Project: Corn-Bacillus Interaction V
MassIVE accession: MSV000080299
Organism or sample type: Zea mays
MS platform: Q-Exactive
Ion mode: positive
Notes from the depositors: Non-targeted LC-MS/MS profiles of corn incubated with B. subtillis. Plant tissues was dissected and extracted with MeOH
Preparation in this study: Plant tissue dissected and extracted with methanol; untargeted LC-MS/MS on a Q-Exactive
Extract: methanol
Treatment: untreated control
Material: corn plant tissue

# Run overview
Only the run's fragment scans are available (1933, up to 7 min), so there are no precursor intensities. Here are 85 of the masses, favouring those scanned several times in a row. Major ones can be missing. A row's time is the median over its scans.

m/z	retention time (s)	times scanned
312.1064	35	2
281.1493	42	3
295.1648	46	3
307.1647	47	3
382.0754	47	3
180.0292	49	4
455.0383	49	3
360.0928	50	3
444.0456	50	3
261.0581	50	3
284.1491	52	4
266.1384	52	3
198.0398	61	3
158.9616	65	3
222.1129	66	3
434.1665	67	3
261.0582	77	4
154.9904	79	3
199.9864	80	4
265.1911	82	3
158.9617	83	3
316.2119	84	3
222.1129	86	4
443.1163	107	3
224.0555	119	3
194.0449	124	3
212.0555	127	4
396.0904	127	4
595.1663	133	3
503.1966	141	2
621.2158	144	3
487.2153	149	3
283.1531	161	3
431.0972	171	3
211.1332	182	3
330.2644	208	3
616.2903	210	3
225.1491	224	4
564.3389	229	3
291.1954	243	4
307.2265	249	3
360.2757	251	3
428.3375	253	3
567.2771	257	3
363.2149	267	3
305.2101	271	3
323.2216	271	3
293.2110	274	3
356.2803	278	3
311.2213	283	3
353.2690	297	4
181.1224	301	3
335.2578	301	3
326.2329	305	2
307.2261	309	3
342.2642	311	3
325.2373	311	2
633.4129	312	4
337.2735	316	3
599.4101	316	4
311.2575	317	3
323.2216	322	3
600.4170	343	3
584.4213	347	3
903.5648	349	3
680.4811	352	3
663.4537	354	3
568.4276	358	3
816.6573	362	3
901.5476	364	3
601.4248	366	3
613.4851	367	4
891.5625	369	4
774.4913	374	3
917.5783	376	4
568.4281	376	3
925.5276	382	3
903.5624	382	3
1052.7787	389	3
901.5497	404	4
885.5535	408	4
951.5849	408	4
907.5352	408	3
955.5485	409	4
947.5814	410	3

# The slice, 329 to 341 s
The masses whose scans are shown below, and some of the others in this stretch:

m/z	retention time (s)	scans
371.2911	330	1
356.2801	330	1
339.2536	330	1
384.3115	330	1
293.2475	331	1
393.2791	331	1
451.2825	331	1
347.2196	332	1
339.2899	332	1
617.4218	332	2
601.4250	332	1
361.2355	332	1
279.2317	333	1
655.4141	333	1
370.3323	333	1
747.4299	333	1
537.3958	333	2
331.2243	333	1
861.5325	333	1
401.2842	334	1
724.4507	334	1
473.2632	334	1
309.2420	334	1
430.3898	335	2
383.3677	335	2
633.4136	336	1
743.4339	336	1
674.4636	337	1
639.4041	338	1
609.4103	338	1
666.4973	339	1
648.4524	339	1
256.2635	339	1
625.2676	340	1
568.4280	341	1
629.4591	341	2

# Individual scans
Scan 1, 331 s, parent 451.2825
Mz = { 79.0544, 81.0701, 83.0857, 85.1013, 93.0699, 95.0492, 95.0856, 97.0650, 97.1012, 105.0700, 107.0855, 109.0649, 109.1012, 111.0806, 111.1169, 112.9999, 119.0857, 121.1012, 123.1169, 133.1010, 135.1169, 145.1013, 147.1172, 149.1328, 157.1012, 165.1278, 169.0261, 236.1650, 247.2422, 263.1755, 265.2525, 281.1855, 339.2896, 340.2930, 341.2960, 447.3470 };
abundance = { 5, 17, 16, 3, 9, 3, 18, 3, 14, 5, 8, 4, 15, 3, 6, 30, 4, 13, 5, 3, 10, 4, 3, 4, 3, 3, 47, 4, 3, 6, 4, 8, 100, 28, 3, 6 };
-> Tentatively CCCCCCCCC=CCCCCCCCC(=O)OCC(O)COP(=O)(O)OC or a related isomer (C22H43O7P, [M+H]+). (p = 0.62). Likely class: Glycerophospholipids.
Peaks:
- 79.0544 C6H7+
- 81.0701 C6H9+
- 83.0857 C6H11+
- 93.0699 C7H9+
- 95.0856 C7H11+
- 97.1012 C7H13+
- 105.0700 C8H9+
- 107.0855 C8H11+
- 109.0649 C7H9O+
- 109.1012 C8H13+
- 111.1169 C8H15+
- 112.9999 CH6O4P+
- 119.0857 C9H11+
- 123.1169 C9H15+
- 135.1169 C10H15+
- 145.1013 C11H13+
- 149.1328 C11H17+
- 169.0261 C4H10O5P+
- 265.2525 C18H33O+
- 339.2896 C21H39O3+

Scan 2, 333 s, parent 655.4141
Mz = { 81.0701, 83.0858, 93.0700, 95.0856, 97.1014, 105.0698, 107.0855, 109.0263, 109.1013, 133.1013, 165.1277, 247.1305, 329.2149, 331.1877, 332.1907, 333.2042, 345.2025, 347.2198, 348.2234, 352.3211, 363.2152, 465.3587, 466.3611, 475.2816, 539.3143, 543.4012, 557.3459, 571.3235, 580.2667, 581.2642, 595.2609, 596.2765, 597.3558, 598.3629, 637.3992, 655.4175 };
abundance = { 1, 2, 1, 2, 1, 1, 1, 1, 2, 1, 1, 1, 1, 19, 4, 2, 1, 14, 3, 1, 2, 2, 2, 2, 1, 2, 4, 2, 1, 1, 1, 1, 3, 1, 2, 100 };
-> By mass alone: 165.1277 C11H17O+, 133.1013 C10H13+, 109.1013 C8H13+, 107.0855 C8H11+, 105.0698 C8H9+, 97.1014 C7H13+, 95.0856 C7H11+, 93.0700 C7H9+, 83.0858 C6H11+, 81.0701 C6H9+.

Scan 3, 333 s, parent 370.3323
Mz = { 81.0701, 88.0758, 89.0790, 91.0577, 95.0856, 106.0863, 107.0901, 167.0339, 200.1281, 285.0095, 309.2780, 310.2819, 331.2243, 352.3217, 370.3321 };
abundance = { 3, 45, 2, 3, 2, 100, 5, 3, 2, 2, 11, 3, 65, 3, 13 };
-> Likely the lipid FA 18:1 amide of diethanolamine (C22H43NO3, [M+H]+). (p = 0.87).
Peaks:
- 88.0758 C4H10NO+
- 106.0863 C4H12NO2+
- 309.2780 C20H37O2+ (C2H7NO lost)
- 370.3321 precursor

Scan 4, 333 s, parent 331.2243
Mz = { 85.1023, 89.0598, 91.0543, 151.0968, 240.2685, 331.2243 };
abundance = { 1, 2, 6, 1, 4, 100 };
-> Tentatively the lipid FA 18:3;O methyl ester (C19H32O3, [M+Na]+). This ion alone may not settle the call. (p = 0.60).
Peaks:
- 91.0543 C7H7+
- 331.2243 precursor

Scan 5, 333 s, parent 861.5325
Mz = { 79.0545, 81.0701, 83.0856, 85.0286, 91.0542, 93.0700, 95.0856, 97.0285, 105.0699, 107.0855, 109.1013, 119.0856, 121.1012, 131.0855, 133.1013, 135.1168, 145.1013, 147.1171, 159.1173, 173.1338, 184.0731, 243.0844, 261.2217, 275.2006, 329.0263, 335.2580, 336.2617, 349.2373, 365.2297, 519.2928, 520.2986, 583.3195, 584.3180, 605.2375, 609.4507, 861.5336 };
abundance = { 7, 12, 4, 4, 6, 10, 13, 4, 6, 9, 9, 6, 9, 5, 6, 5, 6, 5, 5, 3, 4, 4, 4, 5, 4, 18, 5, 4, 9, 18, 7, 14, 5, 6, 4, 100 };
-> Ion C46H78NaO13+, likely [M+Na]+ of C46H78O13; structure open. This scan alone may not settle the call. (p = 0.85).
Peaks:
- 79.0545 C6H7+
- 81.0701 C6H9+
- 83.0856 C6H11+
- 85.0286 C4H5O2+
- 91.0542 C7H7+
- 93.0700 C7H9+
- 95.0856 C7H11+
- 97.0285 C5H5O2+
- 105.0699 C8H9+
- 107.0855 C8H11+
- 109.1013 C8H13+
- 119.0856 C9H11+
- 131.0855 C10H11+
- 133.1013 C10H13+
- 135.1168 C10H15+
- 145.1013 C11H13+
- 147.1171 C11H15+
- 159.1173 C12H15+
- 243.0844 C9H16NaO6+
- 261.2217 C18H29O+
- 275.2006 C18H27O2+
- 335.2580 C21H35O3+
- 349.2373 C21H33O4+
- 365.2297 C19H34NaO5+
- 861.5336 precursor

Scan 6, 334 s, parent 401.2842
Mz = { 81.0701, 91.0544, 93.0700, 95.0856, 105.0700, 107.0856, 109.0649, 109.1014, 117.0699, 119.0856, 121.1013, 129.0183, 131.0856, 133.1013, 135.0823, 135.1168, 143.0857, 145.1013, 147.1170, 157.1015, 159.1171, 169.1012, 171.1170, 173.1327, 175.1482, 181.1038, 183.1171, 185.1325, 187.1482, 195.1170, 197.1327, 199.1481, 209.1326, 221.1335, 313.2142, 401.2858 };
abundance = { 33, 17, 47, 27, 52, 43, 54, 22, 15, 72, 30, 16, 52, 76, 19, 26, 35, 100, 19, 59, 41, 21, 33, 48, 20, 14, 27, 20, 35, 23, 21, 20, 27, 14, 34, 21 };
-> Candidate ion formulas, none certain: C29H37O+ 0.87. Under C29H37O+: fragment formulas: 221.1335 C17H17+, 209.1326 C16H17+, 199.1481 C15H19+, 197.1327 C15H17+, 195.1170 C15H15+, 187.1482 C14H19+, 185.1325 C14H17+, 183.1171 C14H15+, 175.1482 C13H19+, 173.1327 C13H17+, 171.1170 C13H15+, 169.1012 C13H13+, 159.1171 C12H15+, 157.1015 C12H13+, 147.1170 C11H15+, 145.1013 C11H13+, 143.0857 C11H11+, 135.1168 C10H15+, 133.1013 C10H13+, 131.0856 C10H11+, 119.0856 C9H11+, 117.0699 C9H9+, 109.1014 C8H13+, 109.0649 C7H9O+, 107.0856 C8H11+, 105.0700 C8H9+, 95.0856 C7H11+, 93.0700 C7H9+, 91.0544 C7H7+, 81.0701 C6H9+.

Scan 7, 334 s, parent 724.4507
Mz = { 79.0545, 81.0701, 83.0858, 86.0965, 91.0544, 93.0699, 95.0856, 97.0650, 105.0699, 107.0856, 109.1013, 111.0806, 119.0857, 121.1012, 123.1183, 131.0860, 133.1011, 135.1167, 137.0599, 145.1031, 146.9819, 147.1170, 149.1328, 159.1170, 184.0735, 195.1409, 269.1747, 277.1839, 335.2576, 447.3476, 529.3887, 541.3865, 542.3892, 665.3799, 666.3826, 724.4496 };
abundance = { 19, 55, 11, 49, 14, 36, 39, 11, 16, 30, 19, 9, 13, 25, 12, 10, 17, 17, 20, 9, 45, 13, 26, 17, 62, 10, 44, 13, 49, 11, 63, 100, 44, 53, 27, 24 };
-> By mass alone: 159.1170 C12H15+, 149.1328 C11H17+, 147.1170 C11H15+, 135.1167 C10H15+, 133.1011 C10H13+, 131.0860 C10H11+, 119.0857 C9H11+, 111.0806 C7H11O+, 109.1013 C8H13+, 107.0856 C8H11+, 105.0699 C8H9+, 97.0650 C6H9O+, 95.0856 C7H11+, 93.0699 C7H9+, 91.0544 C7H7+, 86.0965 C5H12N+, 83.0858 C6H11+, 81.0701 C6H9+, 79.0545 C6H7+.

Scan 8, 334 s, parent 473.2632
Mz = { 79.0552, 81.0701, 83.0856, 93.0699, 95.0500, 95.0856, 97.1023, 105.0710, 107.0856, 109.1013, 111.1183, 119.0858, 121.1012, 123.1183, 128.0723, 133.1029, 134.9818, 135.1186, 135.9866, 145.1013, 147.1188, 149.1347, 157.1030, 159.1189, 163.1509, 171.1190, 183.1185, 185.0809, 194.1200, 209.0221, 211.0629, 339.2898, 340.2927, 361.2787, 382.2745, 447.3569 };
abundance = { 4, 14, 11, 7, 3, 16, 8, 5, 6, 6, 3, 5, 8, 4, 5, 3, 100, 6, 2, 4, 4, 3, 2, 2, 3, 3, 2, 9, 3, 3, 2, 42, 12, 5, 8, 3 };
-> Appears at about the same time as scan 1, and together they fit one molecule, C22H43O7P, as [M+H]+ there and [M+Na]+ here. Tentatively CCCCCCCCC=CCCCCCCCC(=O)OCC(O)COP(=O)(O)OC or a related isomer (C22H43O7P, [M+Na]+). (p = 0.51). Likely class: Glycerophospholipids.
Peaks:
- 79.0552 C6H7+
- 81.0701 C6H9+
- 83.0856 C6H11+
- 93.0699 C7H9+
- 95.0856 C7H11+
- 107.0856 C8H11+
- 109.1013 C8H13+
- 119.0858 C9H11+
- 134.9818 CH5NaO4P+
- 145.1013 C11H13+
- 185.0809 C9H13O4+
- 339.2898 C21H39O3+
Ranked candidates for C22H43O7P [M+Na]+:
- CCCCCCCCC=CCCCCCCCC(=O)OCC(O)COP(=O)(O)OC (36%)
- CCCCCCCCC=CCCCCCCCC(=O)OC(CO)COP(=O)(O)OC (16%)
- none of these (48%)

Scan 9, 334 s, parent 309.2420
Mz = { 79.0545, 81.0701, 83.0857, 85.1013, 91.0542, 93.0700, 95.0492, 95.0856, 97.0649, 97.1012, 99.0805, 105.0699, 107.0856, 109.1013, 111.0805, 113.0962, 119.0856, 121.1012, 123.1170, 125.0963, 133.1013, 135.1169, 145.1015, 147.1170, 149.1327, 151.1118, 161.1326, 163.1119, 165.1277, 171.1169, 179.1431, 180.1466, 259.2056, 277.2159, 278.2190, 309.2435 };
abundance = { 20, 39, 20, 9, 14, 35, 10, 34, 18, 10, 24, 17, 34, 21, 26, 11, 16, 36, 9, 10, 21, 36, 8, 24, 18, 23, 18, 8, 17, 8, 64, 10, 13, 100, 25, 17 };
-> Elutes with scan 4, and together they fit one molecule, C19H32O3, as [M+Na]+ there and [M+H]+ here. Likely the lipid FA 18:3;O methyl ester (C19H32O3, [M+H]+). (p = 0.73).
Peaks:
- 79.0545 C6H7+
- 81.0701 C6H9+
- 83.0857 C6H11+
- 85.1013 C6H13+
- 91.0542 C7H7+
- 93.0700 C7H9+
- 95.0492 C6H7O+
- 95.0856 C7H11+
- 97.0649 C6H9O+
- 97.1012 C7H13+
- 99.0805 C6H11O+
- 105.0699 C8H9+
- 107.0856 C8H11+
- 109.1013 C8H13+
- 111.0805 C7H11O+
- 113.0962 C7H13O+
- 119.0856 C9H11+
- 123.1170 C9H15+
- 125.0963 C8H13O+
- 133.1013 C10H13+
- 135.1169 C10H15+
- 145.1015 C11H13+
- 147.1170 C11H15+
- 149.1327 C11H17+
- 151.1118 C10H15O+
- 161.1326 C12H17+
- 163.1119 C11H15O+
- 165.1277 C11H17O+
- 179.1431 C12H19O+
- 259.2056 C18H27O+
- 277.2159 C18H29O2+ (CH4O lost)
- 309.2435 precursor

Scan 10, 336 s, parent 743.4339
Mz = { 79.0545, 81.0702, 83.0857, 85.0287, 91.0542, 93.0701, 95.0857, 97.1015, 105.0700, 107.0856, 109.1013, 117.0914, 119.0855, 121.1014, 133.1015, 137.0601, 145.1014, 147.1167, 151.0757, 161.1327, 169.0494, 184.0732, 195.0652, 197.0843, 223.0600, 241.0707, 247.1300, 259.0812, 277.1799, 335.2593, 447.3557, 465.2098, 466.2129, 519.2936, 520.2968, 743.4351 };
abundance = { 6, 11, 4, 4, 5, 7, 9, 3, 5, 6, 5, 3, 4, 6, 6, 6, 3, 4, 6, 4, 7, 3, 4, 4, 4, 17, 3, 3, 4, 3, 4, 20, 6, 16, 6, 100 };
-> By mass alone: 161.1327 C12H17+, 147.1167 C11H15+, 145.1014 C11H13+, 133.1015 C10H13+, 119.0855 C9H11+, 117.0914 C6H13O2+, 109.1013 C8H13+, 107.0856 C8H11+, 105.0700 C8H9+, 97.1015 C7H13+, 95.0857 C7H11+, 93.0701 C7H9+, 91.0542 C7H7+, 85.0287 C4H5O2+, 83.0857 C6H11+, 81.0702 C6H9+, 79.0545 C6H7+.

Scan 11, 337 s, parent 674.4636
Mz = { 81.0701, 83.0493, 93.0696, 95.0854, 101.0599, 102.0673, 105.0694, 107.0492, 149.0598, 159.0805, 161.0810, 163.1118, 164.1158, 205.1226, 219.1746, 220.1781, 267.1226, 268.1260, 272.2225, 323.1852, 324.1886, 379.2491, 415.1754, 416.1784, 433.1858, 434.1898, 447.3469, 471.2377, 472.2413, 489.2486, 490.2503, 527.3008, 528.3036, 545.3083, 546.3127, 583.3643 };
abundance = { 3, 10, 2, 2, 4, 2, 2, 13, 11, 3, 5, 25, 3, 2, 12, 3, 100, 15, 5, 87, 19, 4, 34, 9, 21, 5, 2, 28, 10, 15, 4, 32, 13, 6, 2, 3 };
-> Likely CC(C)(C)c1cc(CCC(=O)OCC(CO)(CO)COC(=O)CCc2cc(C(C)(C)C)c(O)c(C(C)(C)C)c2)cc(C(C)(C)C)c1O (C39H60O8, [M+NH4]+). (p = 0.76). Likely class: Benzene and substituted derivatives.
Peaks:
- 83.0493 C5H7O+
- 101.0599 C5H9O2+
- 107.0492 C7H7O+ hydroxybenzyl
- 149.0598 C9H9O2+
- 161.0810 C7H13O4+
- 163.1118 C11H15O+
- 219.1746 C15H23O+ from *Cc1cc(C(C)(C)C)c(O)c(C(C)(C)C)c1
- 267.1226 C14H19O5+
- 272.2225 C15H30NO3+
- 323.1852 C18H27O5+
- 379.2491 C22H35O5+
- 433.1858 C23H29O8+
- 489.2486 C27H37O8+
- 545.3083 C31H45O8+
Ranked candidates for C39H60O8 [M+NH4]+:
- CC(C)(C)c1cc(CCC(=O)OCC(CO)(CO)COC(=O)CCc2cc(C(C)(C)C)c(O)c(C(C)(C)C)c2)cc(C(C)(C)C)c1O (76%)
- none of these (24%)

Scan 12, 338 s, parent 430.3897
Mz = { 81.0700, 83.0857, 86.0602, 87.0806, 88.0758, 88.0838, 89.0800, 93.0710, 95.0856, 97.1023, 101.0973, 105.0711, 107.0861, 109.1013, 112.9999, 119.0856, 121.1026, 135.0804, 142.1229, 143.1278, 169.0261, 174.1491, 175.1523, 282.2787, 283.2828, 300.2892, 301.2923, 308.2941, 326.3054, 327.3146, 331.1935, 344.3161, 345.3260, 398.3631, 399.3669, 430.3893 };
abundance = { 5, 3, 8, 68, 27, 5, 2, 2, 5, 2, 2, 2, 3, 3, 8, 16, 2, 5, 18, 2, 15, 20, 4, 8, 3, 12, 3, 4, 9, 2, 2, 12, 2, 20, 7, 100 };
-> Best ion formula, uncertain: C25H52NO4+. (p = 0.59).
Peaks:
- 81.0700 C6H9+
- 83.0857 C6H11+
- 86.0602 C4H8NO+
- 87.0806 C5H11O+
- 88.0758 C4H10NO+
- 95.0856 C7H11+
- 109.1013 C8H13+
- 119.0856 C9H11+
- 135.0804 C9H11O+
- 142.1229 C8H16NO+
- 174.1491 C9H20NO2+
- 282.2787 C18H36NO+
- 300.2892 C18H38NO2+
- 326.3054 C20H40NO2+
- 344.3161 C20H42NO3+ (C5H10O lost)
- 398.3631 C24H48NO3+ (CH4O lost)
- 430.3893 precursor

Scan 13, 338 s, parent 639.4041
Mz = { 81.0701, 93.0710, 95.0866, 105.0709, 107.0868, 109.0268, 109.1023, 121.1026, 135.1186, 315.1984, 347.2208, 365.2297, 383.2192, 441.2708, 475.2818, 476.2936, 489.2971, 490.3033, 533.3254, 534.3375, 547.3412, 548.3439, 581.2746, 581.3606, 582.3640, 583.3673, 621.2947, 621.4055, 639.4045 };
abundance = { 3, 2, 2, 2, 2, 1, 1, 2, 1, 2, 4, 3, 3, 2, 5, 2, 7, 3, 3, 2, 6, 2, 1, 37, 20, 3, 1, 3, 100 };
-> Best ion formula, uncertain: C40H56NaO5+. This scan alone may not settle the call. (p = 0.61).
Peaks:
- 81.0701 C6H9+
- 365.2297 C19H34NaO5+
- 383.2192 C22H32NaO4+
- 475.2818 C29H40NaO4+
- 489.2971 C30H42NaO4+
- 639.4045 precursor

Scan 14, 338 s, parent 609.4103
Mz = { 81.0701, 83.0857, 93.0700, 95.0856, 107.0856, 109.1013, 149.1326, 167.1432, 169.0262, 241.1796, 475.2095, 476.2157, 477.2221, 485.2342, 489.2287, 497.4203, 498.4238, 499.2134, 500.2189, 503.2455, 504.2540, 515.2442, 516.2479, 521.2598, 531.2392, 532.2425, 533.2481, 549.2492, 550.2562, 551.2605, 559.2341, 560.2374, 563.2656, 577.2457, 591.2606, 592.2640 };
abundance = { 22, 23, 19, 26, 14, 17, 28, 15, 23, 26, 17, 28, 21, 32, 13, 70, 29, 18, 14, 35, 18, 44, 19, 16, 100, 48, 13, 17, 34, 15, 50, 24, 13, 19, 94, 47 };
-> By mass alone: 167.1432 C11H19O+, 149.1326 C11H17+, 109.1013 C8H13+, 107.0856 C8H11+, 95.0856 C7H11+, 93.0700 C7H9+, 83.0857 C6H11+, 81.0701 C6H9+.

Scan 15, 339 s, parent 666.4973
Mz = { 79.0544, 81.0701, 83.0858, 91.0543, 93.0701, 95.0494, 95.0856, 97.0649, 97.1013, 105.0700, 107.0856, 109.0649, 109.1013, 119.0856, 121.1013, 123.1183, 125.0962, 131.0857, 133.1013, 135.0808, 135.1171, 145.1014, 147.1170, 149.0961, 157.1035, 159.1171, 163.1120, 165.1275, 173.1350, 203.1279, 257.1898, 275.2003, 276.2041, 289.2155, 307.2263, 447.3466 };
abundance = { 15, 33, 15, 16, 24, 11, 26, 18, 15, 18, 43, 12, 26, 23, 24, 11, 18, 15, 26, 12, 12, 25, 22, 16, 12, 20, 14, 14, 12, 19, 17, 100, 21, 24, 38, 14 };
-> By mass alone: 165.1275 C11H17O+, 163.1120 C11H15O+, 159.1171 C12H15+, 149.0961 C10H13O+, 147.1170 C11H15+, 145.1014 C11H13+, 135.1171 C10H15+, 135.0808 C9H11O+, 133.1013 C10H13+, 131.0857 C10H11+, 125.0962 C8H13O+, 119.0856 C9H11+, 109.1013 C8H13+, 109.0649 C7H9O+, 107.0856 C8H11+, 105.0700 C8H9+, 97.1013 C7H13+, 97.0649 C6H9O+, 95.0856 C7H11+, 95.0494 C6H7O+, 93.0701 C7H9+, 91.0543 C7H7+, 83.0858 C6H11+, 81.0701 C6H9+, 79.0544 C6H7+. Candidate ion formulas, none certain: C38H68NO8+ 0.16.

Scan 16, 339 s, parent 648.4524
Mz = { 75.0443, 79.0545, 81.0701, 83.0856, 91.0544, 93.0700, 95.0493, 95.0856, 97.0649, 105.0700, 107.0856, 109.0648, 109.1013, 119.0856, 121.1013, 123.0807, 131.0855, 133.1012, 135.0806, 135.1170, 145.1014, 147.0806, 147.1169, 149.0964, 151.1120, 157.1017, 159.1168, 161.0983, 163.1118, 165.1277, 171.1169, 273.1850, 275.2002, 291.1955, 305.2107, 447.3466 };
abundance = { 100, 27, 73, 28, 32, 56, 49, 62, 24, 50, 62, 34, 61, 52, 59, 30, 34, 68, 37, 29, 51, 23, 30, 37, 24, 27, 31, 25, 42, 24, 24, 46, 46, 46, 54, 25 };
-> By mass alone: 171.1169 C13H15+, 165.1277 C11H17O+, 163.1118 C11H15O+, 159.1168 C12H15+, 157.1017 C12H13+, 151.1120 C10H15O+, 149.0964 C10H13O+, 147.1169 C11H15+, 145.1014 C11H13+, 135.1170 C10H15+, 135.0806 C9H11O+, 133.1012 C10H13+, 131.0855 C10H11+, 123.0807 C8H11O+, 119.0856 C9H11+, 109.1013 C8H13+, 109.0648 C7H9O+, 107.0856 C8H11+, 105.0700 C8H9+, 97.0649 C6H9O+, 95.0856 C7H11+, 95.0493 C6H7O+, 93.0700 C7H9+, 91.0544 C7H7+, 83.0856 C6H11+, 81.0701 C6H9+, 79.0545 C6H7+, 75.0443 C3H7O2+. Candidate ion formulas, none certain: C34H66NO8S+ 0.28.

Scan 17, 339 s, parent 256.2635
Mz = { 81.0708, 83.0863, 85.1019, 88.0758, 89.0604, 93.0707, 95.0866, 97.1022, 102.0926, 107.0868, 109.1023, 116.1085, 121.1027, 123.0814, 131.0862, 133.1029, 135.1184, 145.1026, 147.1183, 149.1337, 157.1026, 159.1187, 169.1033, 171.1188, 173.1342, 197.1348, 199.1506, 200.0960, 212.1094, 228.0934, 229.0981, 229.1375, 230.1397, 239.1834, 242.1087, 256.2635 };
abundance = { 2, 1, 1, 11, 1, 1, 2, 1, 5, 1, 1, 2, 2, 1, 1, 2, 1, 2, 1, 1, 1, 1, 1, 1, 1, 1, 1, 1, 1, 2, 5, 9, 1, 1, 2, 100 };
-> Ion C16H34NO+, likely [M+H]+ of C16H33NO; structure open.

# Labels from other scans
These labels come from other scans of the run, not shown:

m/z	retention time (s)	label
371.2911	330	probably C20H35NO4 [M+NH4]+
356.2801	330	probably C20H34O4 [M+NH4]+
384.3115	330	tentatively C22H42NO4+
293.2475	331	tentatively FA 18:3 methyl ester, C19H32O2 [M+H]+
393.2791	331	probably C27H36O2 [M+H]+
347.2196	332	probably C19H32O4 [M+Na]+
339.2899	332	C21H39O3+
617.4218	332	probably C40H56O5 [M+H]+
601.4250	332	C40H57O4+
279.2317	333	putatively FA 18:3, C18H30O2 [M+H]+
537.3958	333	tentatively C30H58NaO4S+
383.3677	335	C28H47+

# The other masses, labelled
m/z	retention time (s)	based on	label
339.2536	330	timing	probably [M+H]+ of the molecule that gives 356.2801 (C20H34O4)
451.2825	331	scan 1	tentatively CCCCCCCCC=CCCCCCCCC(=O)OCC(O)COP(=O)(O)OC or an isomer, C22H43O7P [M+H]+
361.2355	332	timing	probably [M+Na]+ of the molecule that gives 356.2801 (C20H34O4)
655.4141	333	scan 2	unknown
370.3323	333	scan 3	likely FA 18:1 amide of diethanolamine, C22H43NO3 [M+H]+, usually a lab contaminant
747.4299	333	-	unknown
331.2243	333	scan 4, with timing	probably [M+Na]+ of the molecule that gives 309.2420 (likely FA 18:3;O methyl ester)
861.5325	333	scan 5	probably C46H78O13 [M+Na]+
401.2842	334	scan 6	unknown
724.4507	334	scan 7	unknown
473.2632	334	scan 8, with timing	probably [M+Na]+ of the molecule that gives 451.2825 (tentatively CCCCCCCCC=CCCCCCCCC(=O)OCC(O)COP(=O)(O)OC or an isomer)
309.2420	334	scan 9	likely FA 18:3;O methyl ester, C19H32O3 [M+H]+
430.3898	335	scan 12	tentatively C25H52NO4+
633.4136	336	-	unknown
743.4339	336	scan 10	unknown
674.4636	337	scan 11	likely CC(C)(C)c1cc(CCC(=O)OCC(CO)(CO)COC(=O)CCc2cc(C(C)(C)C)c(O)c(C(C)(C)C)c2)cc(C(C)(C)C)c1O, C39H60O8 [M+NH4]+, usually a lab contaminant
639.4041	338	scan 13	tentatively C40H56NaO5+
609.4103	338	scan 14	unknown
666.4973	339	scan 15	unknown
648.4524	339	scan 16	unknown
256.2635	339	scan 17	probably C16H33NO [M+H]+
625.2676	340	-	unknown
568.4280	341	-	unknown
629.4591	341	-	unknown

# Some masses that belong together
- At 330 s, 3 masses probably come from one molecule, C20H34O4: 356.2801 [M+NH4]+, 339.2536 [M+H]+ and 361.2355 [M+Na]+.
- At 331 s, 2 masses probably come from one molecule, tentatively CCCCCCCCC=CCCCCCCCC(=O)OCC(O)COP(=O)(O)OC or an isomer (C22H43O7P): 451.2825 [M+H]+ and 473.2632 [M+Na]+.
- At 334 s, 2 masses probably come from one molecule, likely FA 18:3;O methyl ester (C19H32O3): 309.2420 [M+H]+ and 331.2243 [M+Na]+.